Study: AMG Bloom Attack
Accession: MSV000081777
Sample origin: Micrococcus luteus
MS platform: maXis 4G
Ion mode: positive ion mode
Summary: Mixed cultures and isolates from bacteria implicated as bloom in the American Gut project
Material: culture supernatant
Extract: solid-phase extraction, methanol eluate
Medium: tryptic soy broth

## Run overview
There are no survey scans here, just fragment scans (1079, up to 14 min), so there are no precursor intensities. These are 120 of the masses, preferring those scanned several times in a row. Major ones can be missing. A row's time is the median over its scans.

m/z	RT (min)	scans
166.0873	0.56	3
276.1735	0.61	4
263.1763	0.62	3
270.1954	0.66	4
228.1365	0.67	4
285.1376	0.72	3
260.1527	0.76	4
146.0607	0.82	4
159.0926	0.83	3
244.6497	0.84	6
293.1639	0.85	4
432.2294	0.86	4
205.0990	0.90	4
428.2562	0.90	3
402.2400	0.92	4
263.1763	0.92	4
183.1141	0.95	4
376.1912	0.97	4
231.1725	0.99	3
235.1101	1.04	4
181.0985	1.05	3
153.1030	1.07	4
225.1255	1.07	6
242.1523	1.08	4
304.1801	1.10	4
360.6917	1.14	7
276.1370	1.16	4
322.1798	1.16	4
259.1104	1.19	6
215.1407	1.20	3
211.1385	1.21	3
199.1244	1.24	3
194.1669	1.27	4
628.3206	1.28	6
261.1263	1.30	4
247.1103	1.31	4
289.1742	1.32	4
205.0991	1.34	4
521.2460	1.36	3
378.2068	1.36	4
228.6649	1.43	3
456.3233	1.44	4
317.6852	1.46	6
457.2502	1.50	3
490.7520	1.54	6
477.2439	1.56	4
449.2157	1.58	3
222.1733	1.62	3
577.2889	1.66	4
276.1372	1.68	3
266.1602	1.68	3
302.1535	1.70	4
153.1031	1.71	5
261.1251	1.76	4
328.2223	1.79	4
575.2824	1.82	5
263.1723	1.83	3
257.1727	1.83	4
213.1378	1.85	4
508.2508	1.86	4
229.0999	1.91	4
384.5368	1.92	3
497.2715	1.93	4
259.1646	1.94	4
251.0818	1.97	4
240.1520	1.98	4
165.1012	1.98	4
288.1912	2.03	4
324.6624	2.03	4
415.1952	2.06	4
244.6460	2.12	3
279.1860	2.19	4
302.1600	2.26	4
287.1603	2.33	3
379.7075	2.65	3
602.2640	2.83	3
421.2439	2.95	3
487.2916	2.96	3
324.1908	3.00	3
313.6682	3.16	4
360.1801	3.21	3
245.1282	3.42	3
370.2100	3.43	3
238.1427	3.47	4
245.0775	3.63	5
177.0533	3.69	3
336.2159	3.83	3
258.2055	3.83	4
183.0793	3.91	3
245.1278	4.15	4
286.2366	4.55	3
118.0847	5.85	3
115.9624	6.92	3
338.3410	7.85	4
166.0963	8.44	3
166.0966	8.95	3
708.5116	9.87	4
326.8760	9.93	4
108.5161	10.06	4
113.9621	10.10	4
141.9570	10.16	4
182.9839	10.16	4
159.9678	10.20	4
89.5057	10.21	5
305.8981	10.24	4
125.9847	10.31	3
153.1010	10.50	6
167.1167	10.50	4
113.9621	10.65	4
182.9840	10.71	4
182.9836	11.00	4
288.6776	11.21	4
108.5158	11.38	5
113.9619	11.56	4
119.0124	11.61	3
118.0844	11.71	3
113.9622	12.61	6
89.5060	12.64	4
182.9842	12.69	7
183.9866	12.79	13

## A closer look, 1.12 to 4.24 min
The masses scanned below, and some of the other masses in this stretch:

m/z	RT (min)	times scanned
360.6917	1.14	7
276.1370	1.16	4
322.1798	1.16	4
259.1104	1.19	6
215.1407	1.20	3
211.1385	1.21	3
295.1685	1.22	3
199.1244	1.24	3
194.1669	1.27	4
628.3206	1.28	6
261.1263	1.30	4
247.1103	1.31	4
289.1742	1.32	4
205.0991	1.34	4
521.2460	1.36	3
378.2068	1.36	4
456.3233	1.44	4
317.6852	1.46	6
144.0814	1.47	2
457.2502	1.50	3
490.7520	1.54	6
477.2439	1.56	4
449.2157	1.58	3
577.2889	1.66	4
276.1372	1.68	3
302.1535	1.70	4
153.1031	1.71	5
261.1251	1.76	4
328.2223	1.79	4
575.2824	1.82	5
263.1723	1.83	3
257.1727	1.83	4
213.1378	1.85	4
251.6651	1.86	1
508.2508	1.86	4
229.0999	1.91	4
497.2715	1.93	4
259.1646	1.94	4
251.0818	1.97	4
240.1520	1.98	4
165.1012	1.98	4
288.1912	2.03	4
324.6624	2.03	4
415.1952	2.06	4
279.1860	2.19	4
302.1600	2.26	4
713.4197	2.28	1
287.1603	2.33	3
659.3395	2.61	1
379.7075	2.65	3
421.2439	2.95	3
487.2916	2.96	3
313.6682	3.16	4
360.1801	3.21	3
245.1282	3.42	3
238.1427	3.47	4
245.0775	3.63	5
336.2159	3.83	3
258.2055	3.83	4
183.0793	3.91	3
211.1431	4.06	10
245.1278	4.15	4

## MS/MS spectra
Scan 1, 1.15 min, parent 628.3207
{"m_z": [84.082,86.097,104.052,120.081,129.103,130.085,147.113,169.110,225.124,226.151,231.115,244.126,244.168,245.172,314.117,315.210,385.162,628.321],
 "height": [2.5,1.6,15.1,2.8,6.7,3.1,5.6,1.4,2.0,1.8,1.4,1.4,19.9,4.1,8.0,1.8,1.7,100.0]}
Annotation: Small ions: 129.103 C6H13N2O+, 120.081 C8H10N+, 86.097 C5H12N+, 84.082 C5H10N+. No formula scored well. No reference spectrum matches.

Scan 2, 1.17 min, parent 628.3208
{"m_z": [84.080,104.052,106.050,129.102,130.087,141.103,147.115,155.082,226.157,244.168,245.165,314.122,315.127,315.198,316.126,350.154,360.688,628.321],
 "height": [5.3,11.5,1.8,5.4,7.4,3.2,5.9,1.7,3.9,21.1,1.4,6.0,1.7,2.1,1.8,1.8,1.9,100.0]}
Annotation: Small ions: 130.087 C6H12NO2+, 84.080 C5H10N+. Commonly read as 84.080 (lysine or pipecolate immonium), though other structures fit. No formula scored well. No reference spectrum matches.

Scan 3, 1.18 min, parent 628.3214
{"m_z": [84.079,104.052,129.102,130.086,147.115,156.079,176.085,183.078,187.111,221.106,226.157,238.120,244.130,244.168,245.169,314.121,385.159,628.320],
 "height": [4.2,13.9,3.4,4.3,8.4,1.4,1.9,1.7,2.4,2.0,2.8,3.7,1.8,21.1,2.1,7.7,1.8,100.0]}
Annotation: Small ions: 84.079 C5H10N+. Commonly read as 84.079 (lysine or pipecolate immonium), though other structures fit. No formula scored well. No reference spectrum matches.

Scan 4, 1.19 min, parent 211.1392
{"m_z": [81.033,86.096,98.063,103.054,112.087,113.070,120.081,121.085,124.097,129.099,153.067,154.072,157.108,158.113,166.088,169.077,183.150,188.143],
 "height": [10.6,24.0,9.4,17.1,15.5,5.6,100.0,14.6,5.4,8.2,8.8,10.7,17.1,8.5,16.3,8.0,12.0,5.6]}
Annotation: Precursor loses 3 H2O to 157.108. Small ions: 86.096 C5H12N+. Commonly read as 86.096 (leucine or isoleucine immonium), though other structures fit. No formula scored well. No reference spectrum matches.

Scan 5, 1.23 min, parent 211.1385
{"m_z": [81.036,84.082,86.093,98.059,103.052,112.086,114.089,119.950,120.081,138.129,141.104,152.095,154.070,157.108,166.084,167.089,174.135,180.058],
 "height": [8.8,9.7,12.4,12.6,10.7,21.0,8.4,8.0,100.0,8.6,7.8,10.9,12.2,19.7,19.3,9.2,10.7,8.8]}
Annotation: Precursor loses 3 H2O to 157.108. No formula scored well. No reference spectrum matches.

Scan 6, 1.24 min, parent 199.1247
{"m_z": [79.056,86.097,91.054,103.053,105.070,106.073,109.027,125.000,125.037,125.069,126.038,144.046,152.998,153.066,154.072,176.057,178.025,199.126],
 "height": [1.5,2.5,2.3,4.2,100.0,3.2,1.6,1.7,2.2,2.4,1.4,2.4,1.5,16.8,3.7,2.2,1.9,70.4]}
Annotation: Formula candidates: C13H15N2+ 0.34. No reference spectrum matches.

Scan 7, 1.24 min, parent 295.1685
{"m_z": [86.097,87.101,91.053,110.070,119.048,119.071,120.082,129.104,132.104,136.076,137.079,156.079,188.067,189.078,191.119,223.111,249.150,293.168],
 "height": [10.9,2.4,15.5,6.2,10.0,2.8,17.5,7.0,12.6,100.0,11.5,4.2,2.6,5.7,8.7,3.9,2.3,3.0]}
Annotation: Likely H-Tyr-Ile-OH, CCC(C)C(NC(=O)C(N)Cc1ccc(O)cc1)C(=O)O or a close isomer (C15H22N2O4, [M+H]+). (p = 0.79). Class: Carboxylic acids and derivatives.
Chance of each structure for C15H22N2O4 [M+H]+:
  H-Tyr-Ile-OH, CCC(C)C(NC(=O)C(N)Cc1ccc(O)cc1)C(=O)O: 0.34
  H-Tyr-Leu-OH, CC(C)CC(NC(=O)C(N)Cc1ccc(O)cc1)C(=O)O: 0.19
  H-Leu-Tyr-OH, CC(C)CC(N)C(=O)NC(Cc1ccc(O)cc1)C(=O)O: 0.04
  something else: 0.43
Peak assignments:
  m/z 191.119 C11H15N2O+
  m/z 156.079 C11H10N+
  m/z 136.076 C8H10NO+
  m/z 120.082 C8H10N+
  m/z 119.048 C8H7O+
  m/z 91.053 C7H7+
  m/z 86.097 C5H12N+

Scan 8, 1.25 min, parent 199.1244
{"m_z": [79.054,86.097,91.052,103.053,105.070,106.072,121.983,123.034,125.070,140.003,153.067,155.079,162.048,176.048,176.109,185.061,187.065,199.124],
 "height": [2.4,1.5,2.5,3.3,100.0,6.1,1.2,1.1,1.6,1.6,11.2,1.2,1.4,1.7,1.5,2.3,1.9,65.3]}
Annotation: The ion is C13H15N2+. This scan alone may not settle the call. (p = 0.94).
Chance of each structure:
  1-[(3-methylphenyl)methyl]pyridin-1-ium-2-amine, Cc1cccc(C[n+]2ccccc2N)c1 as [M]+: 0.36
  1-[(3-methylphenyl)methyl]pyridin-4-imine, Cc1cccc(Cn2ccc(=N)cc2)c1 as [M+H]+: 0.10
  1-[(2-methylphenyl)methyl]pyridin-4-imine, Cc1ccccc1Cn1ccc(=N)cc1 as [M+H]+: 0.06
  something else: 0.48
Peak assignments:
  m/z 199.124 C13H15N2+ (precursor)
  m/z 105.070 C8H9+

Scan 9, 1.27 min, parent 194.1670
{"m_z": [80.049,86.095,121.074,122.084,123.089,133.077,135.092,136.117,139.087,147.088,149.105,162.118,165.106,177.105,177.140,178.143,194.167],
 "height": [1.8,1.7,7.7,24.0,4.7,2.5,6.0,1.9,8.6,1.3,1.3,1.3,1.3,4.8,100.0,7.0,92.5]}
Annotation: C11H20N3+; most likely C11H19N3 as [M+H]+. No structure assigned. (p = 0.89). Class: Diazines.
Peak assignments:
  m/z 194.167 C11H20N3+ (precursor)
  m/z 177.140 C11H17N2+
  m/z 135.092 C8H11N2+
  m/z 121.074 C7H9N2+

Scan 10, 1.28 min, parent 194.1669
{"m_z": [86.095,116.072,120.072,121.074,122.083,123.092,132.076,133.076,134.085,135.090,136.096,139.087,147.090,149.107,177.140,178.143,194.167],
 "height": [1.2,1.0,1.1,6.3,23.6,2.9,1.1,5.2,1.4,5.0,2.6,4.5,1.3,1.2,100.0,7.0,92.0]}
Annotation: C11H20N3+; most likely C11H19N3 as [M+H]+. No structure assigned. This scan alone may not settle the call. (p = 0.87).
Peak assignments:
  m/z 194.167 C11H20N3+ (precursor)
  m/z 177.140 C11H17N2+
  m/z 135.090 C8H11N2+

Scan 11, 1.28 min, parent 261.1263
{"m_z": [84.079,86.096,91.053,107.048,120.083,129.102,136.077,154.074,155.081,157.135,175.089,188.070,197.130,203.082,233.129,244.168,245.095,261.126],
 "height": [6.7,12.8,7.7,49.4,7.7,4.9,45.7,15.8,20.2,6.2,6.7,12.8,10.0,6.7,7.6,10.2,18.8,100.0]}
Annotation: Small ions: 86.096 C5H12N+, 84.079 C5H10N+. Commonly read as 86.096 (leucine or isoleucine immonium), though other structures fit. Formula candidates: C11H21N2O3S+ 0.34. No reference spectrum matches.

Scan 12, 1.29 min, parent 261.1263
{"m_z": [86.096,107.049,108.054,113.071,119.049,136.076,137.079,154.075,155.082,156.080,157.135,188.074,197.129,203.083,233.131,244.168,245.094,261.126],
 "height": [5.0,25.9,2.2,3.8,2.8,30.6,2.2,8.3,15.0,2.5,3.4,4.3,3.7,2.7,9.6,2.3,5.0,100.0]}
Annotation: Precursor loses CO to 233.131. Formula candidates: C11H21N2O3S+ 0.85. Top candidate: [M+H]+ of C11H20N2O3S. Under C11H21N2O3S+: peaks explained: 245.094 C10H17N2O3S+, 233.131 C10H21N2O2S+, 203.083 C8H15N2O2S+, 197.129 C10H17N2O2+, 188.074 C8H14NO2S+, 155.082 C7H11N2O2+, 136.076 C8H10NO+, 119.049 C8H7O+, 113.071 C5H9N2O+, 107.049 C7H7O+, 86.096 C5H12N+. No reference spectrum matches.

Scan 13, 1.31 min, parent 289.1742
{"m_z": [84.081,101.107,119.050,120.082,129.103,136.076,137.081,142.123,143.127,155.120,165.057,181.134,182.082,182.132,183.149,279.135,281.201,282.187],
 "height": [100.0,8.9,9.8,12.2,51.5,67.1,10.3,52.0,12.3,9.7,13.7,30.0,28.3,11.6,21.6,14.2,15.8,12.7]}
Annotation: Small ions: 101.107 C5H13N2+, 84.081 C5H10N+. Commonly read as 84.081 (lysine or pipecolate immonium), though other structures fit. No formula scored well. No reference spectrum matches.

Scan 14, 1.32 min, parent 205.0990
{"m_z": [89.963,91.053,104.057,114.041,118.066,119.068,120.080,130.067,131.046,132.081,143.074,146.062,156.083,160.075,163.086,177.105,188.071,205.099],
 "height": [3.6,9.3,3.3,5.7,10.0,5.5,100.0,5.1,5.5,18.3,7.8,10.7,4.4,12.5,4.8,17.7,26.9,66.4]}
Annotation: Precursor loses NH3 to 188.071. Formula candidates: C11H13N2O2+ 0.59. Top candidate: [M+H]+ of C11H12N2O2. Under C11H13N2O2+: peaks explained: 188.071 C11H10NO2+, 163.086 C9H11N2O+, 160.075 C10H10NO+, 132.081 C9H10N+, 120.080 C8H10N+, 118.066 C8H8N+, 91.053 C7H7+. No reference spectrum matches.

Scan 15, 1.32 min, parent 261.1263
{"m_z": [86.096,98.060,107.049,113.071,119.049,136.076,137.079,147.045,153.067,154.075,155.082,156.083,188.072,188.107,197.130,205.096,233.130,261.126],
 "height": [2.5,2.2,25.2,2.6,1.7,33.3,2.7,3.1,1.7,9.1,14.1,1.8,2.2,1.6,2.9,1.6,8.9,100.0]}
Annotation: Precursor loses CO to 233.130. Formula candidates: C11H21N2O3S+ 0.51. Top candidate: [M+H]+ of C11H20N2O3S. Under C11H21N2O3S+: fragments: 233.130 C10H21N2O2S+, 197.130 C10H17N2O2+, 188.072 C8H14NO2S+, 155.082 C7H11N2O2+, 153.067 C7H9N2O2+, 136.076 C8H10NO+, 119.049 C8H7O+, 113.071 C5H9N2O+, 107.049 C7H7O+, 98.060 C5H8NO+, 86.096 C5H12N+. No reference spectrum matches.

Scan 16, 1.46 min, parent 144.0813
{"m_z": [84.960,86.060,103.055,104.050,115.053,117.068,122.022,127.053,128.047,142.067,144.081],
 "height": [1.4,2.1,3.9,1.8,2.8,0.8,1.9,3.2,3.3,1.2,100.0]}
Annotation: The ion is C10H10N+. (p = 1.00).
Peak assignments:
  m/z 144.081 C10H10N+ (precursor)
  m/z 127.053 C10H7+
  m/z 117.068 C9H9+
  m/z 115.053 C9H7+
  m/z 104.050 C7H6N+
  m/z 103.055 C8H7+

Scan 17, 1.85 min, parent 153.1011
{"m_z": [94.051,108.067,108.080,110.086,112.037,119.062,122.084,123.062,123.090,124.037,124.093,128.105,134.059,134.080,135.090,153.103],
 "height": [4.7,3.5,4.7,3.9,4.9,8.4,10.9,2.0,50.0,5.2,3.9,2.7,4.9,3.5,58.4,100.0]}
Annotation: C8H13N2O+; most likely C8H12N2O as [M+H]+. No structure assigned. This scan alone may not settle the call. (p = 0.84).
Chance of each structure for C8H12N2O [M+H]+:
  2-(3,6-dimethylpyrazin-2-yl)ethanol, Cc1cnc(C)c(CCO)n1: 0.28
  2-(5,6-dimethylpyrazin-2-yl)ethanol, Cc1ncc(CCO)nc1C: 0.06
  Cc1cnc(CCO)c(C)n1 (in silico): 0.05
  something else: 0.61
Peak assignments:
  m/z 153.103 C8H13N2O+ (precursor)
  m/z 135.090 C8H11N2+
  m/z 123.090 C7H11N2+
  m/z 108.080 C7H10N+

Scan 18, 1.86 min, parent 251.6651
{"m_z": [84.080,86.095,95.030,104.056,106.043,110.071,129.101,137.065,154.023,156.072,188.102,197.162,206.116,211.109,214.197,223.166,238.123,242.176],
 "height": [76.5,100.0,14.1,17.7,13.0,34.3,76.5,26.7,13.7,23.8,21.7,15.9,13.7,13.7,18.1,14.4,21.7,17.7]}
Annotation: No formula scored well. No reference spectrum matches.

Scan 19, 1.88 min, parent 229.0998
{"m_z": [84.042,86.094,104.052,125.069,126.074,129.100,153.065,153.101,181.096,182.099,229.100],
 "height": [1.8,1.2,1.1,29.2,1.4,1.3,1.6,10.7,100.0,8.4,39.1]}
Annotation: Tentatively cyclo(methionylpropyl), CSCCC1NC(=O)C2CCCN2C1=O or a related isomer (C10H16N2O2S, [M+H]+). (p = 0.60).
Peak assignments:
  m/z 229.100 C10H17N2O2S+ (precursor)
  m/z 181.096 C9H13N2O2+
  m/z 153.101 C8H13N2O+
  m/z 125.069 C6H9N2O+

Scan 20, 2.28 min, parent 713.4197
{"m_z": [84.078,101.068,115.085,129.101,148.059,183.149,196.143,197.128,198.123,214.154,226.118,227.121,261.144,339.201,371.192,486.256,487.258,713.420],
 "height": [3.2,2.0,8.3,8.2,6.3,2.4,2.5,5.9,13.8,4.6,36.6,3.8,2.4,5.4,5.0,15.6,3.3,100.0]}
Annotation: C32H57N8O10+; most likely C32H56N8O10 as [M+H]+. No structure assigned. (p = 0.98). Class: Carboxylic acids and derivatives.
Peak assignments:
  m/z 713.420 C32H57N8O10+ (precursor)
  m/z 486.256 C21H36N5O8+
  m/z 226.118 C10H16N3O3+
  m/z 214.154 C10H20N3O2+
  m/z 198.123 C9H16N3O2+
  m/z 197.128 C10H17N2O2+
  m/z 196.143 C10H18N3O+
  m/z 183.149 C10H19N2O+
  m/z 148.059 C5H10NO4+

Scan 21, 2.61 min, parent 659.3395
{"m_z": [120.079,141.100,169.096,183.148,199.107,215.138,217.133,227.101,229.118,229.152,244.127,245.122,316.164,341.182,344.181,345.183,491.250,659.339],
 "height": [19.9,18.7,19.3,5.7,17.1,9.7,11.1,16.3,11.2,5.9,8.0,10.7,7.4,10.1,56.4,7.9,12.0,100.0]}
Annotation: C32H47N6O9+; most likely C32H46N6O9 as [M+H]+. No structure assigned. (p = 0.95). Class: Carboxylic acids and derivatives.
Chance of each structure for C32H46N6O9 [M+H]+:
  CC(N)C(=O)N1CCCC1C(=O)NC(Cc1ccccc1)C(=O)N1CCCC1C(=O)NC(CCC(=O)O)C(=O)NC(C(=O)O)C(C)C (in silico): 0.23
  something else: 0.77
Peak assignments:
  m/z 659.339 C32H47N6O9+ (precursor)
  m/z 344.181 C15H26N3O6+
  m/z 316.164 C17H22N3O3+
  m/z 244.127 C10H18N3O4+
  m/z 227.101 C10H15N2O4+
  m/z 217.133 C13H17N2O+
  m/z 215.138 C10H19N2O3+
  m/z 199.107 C9H15N2O3+
  m/z 183.148 C10H19N2O+
  m/z 169.096 C8H13N2O2+

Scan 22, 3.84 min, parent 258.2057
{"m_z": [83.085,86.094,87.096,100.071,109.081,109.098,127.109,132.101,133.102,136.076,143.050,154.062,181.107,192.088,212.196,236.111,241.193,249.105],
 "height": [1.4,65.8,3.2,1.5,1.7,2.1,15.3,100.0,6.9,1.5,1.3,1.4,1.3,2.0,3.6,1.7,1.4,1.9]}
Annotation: Putatively Leu-C8:0 (C14H27NO3, [M+H]+): CCCCCCCC(=O)NC(CC(C)C)C(=O)O No standard was run, so an isomer is possible.
Peak assignments:
  m/z 132.101 C6H14NO2+

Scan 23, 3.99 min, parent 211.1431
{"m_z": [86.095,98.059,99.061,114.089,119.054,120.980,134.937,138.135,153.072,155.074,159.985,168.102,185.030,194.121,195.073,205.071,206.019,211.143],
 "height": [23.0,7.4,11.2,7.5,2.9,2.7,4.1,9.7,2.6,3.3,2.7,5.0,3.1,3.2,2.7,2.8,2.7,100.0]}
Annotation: The ion is C11H19N2O2+. This scan alone may not settle the call.

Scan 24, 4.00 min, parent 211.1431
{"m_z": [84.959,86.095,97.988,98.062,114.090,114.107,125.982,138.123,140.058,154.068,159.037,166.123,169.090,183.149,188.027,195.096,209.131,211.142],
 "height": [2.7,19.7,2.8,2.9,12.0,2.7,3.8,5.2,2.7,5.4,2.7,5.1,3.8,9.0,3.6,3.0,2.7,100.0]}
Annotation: Tentatively Cyclo(proline-leucine), CC(C)CC1NC(=O)C2CCCN2C1=O or a related isomer (C11H18N2O2, [M+H]+). (p = 0.60).
Chance of each structure for C11H18N2O2 [M+H]+:
  Cyclo(proline-leucine), CC(C)CC1NC(=O)C2CCCN2C1=O: 0.39
  CCCCC1NC(=O)C2CCCN2C1=O: 0.04
  something else: 0.57
Peak assignments:
  m/z 211.142 C11H19N2O2+ (precursor)
  m/z 183.149 C10H19N2O+
  m/z 166.123 C10H16NO+
  m/z 114.090 C6H12NO+
  m/z 86.095 C5H12N+

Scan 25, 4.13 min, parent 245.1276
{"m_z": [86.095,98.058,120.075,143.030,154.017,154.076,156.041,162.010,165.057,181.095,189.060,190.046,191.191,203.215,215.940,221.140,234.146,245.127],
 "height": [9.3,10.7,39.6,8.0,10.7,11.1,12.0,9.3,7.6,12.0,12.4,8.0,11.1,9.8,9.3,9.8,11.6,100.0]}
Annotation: Ion formula probably C14H17N2O2+. This scan alone may not settle the call.

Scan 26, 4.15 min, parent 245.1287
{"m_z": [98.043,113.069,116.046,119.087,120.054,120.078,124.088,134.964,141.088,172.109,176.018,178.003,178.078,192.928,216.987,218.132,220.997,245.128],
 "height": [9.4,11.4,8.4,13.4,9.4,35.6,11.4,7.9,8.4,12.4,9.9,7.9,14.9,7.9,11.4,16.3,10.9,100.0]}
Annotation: The ion is C14H17N2O2+. This scan alone may not settle the call.

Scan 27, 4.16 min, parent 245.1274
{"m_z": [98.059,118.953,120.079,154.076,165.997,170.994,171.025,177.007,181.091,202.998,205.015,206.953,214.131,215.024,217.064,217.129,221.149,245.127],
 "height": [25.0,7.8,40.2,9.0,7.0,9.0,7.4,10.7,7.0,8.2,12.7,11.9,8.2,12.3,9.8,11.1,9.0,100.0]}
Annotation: The ion is C14H17N2O2+. This scan alone may not settle the call.

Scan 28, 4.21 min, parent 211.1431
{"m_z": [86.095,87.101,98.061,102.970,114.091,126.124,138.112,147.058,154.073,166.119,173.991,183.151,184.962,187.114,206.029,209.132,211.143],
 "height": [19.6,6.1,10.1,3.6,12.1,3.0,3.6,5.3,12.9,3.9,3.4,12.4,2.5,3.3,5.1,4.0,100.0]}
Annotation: Tentatively Cyclo(proline-leucine), CC(C)CC1NC(=O)C2CCCN2C1=O or a related isomer (C11H18N2O2, [M+H]+).

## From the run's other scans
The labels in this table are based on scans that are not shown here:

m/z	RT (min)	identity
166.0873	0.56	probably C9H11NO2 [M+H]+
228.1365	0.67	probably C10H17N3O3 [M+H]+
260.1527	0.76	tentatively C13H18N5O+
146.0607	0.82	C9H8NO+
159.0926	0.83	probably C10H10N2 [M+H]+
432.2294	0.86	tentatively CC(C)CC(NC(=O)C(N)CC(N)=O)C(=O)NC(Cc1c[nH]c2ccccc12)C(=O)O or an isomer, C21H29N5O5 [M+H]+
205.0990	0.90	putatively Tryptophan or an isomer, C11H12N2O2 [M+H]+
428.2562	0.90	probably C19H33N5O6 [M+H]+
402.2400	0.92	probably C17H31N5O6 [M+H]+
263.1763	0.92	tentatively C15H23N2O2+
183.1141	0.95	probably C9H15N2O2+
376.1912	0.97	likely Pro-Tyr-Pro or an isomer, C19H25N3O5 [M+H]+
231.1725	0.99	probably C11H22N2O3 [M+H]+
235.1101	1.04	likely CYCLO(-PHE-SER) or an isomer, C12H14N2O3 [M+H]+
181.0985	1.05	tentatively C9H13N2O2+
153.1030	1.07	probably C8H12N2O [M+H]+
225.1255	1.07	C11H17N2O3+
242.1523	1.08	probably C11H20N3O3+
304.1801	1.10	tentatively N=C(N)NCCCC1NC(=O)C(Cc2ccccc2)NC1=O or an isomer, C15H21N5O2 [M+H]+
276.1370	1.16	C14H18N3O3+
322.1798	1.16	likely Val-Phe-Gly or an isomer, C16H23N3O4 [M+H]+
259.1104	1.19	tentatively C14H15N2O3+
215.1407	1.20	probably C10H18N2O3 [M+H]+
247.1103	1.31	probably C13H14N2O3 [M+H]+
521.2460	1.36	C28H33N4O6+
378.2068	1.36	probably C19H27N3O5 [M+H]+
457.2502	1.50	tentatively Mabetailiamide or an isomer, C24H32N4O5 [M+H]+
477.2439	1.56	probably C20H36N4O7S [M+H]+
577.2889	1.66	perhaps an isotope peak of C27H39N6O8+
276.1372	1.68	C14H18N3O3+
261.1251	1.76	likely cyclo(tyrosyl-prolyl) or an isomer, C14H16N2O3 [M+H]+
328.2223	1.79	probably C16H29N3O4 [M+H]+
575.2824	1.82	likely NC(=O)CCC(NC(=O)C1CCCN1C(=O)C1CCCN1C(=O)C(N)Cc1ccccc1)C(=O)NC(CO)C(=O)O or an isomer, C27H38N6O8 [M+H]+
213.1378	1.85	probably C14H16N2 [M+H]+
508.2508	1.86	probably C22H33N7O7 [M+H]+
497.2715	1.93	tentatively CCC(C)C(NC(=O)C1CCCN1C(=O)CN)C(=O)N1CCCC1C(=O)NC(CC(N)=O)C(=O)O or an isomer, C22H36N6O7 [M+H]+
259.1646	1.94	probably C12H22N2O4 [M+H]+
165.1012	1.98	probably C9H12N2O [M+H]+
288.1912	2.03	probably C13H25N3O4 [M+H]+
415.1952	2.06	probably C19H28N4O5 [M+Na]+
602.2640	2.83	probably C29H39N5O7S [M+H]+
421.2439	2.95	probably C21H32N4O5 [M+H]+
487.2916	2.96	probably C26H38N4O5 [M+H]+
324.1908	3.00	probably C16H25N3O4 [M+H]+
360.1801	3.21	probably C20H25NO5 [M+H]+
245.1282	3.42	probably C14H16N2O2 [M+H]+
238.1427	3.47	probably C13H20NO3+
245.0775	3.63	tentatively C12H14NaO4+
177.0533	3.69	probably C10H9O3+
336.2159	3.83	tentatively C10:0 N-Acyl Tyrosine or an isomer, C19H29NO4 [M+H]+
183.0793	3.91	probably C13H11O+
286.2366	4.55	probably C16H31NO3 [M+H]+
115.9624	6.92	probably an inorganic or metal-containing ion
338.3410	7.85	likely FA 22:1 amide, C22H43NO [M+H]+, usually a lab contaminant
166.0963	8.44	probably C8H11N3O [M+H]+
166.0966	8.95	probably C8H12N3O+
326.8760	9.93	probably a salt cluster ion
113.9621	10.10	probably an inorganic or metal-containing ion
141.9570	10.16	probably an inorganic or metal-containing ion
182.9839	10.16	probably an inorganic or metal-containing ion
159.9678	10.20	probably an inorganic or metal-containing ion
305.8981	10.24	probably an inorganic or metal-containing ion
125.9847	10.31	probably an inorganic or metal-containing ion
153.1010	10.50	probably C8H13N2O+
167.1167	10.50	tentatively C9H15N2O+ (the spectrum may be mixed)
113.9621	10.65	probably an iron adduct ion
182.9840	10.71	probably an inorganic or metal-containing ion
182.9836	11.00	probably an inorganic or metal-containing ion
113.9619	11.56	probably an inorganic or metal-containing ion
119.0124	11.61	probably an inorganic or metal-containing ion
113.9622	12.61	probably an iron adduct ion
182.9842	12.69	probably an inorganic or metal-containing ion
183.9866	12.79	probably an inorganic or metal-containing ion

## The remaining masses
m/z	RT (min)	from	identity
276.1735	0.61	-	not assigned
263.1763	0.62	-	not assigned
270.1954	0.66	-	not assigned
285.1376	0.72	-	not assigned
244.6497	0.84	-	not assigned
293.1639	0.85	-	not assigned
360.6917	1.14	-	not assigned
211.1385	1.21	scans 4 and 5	not assigned
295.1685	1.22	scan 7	likely H-Tyr-Ile-OH or an isomer, C15H22N2O4 [M+H]+
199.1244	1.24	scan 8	probably C13H15N2+
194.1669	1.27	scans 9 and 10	probably C11H19N3 [M+H]+
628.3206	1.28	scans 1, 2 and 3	not assigned
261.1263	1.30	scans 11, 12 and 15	not assigned
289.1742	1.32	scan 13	not assigned
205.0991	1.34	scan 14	not assigned
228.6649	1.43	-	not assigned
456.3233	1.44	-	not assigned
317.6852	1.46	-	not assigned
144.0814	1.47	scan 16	C10H10N+
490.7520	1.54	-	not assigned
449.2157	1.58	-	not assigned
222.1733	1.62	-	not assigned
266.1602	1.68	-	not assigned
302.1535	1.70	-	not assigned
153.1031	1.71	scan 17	probably C8H12N2O [M+H]+
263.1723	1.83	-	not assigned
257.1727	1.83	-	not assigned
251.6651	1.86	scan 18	not assigned
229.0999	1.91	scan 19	tentatively cyclo(methionylpropyl) or an isomer, C10H16N2O2S [M+H]+
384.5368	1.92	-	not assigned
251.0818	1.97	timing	probably [M+Na]+ of the molecule that gives 229.0999 (tentatively cyclo(methionylpropyl) or an isomer)
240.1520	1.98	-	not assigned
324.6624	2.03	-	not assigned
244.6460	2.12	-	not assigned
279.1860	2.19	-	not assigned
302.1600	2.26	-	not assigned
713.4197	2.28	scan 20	probably C32H56N8O10 [M+H]+
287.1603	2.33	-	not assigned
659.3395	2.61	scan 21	probably C32H46N6O9 [M+H]+
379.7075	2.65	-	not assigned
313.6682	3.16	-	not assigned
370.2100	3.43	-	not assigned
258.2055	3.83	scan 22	putatively Leu-C8:0 or an isomer, C14H27NO3 [M+H]+
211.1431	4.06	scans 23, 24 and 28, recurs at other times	tentatively Cyclo(proline-leucine) or an isomer, C11H18N2O2 [M+H]+ (perhaps background, or a peak's tail)
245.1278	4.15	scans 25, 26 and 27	tentatively C14H17N2O2+
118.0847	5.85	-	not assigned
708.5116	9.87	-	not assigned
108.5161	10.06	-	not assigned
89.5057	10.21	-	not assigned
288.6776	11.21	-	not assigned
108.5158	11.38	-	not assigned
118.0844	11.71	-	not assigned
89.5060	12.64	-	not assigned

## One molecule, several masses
- At 1.91 min, 2 masses probably come from one molecule, tentatively cyclo(methionylpropyl) or an isomer (C10H16N2O2S): 229.0999 [M+H]+ and 251.0818 [M+Na]+.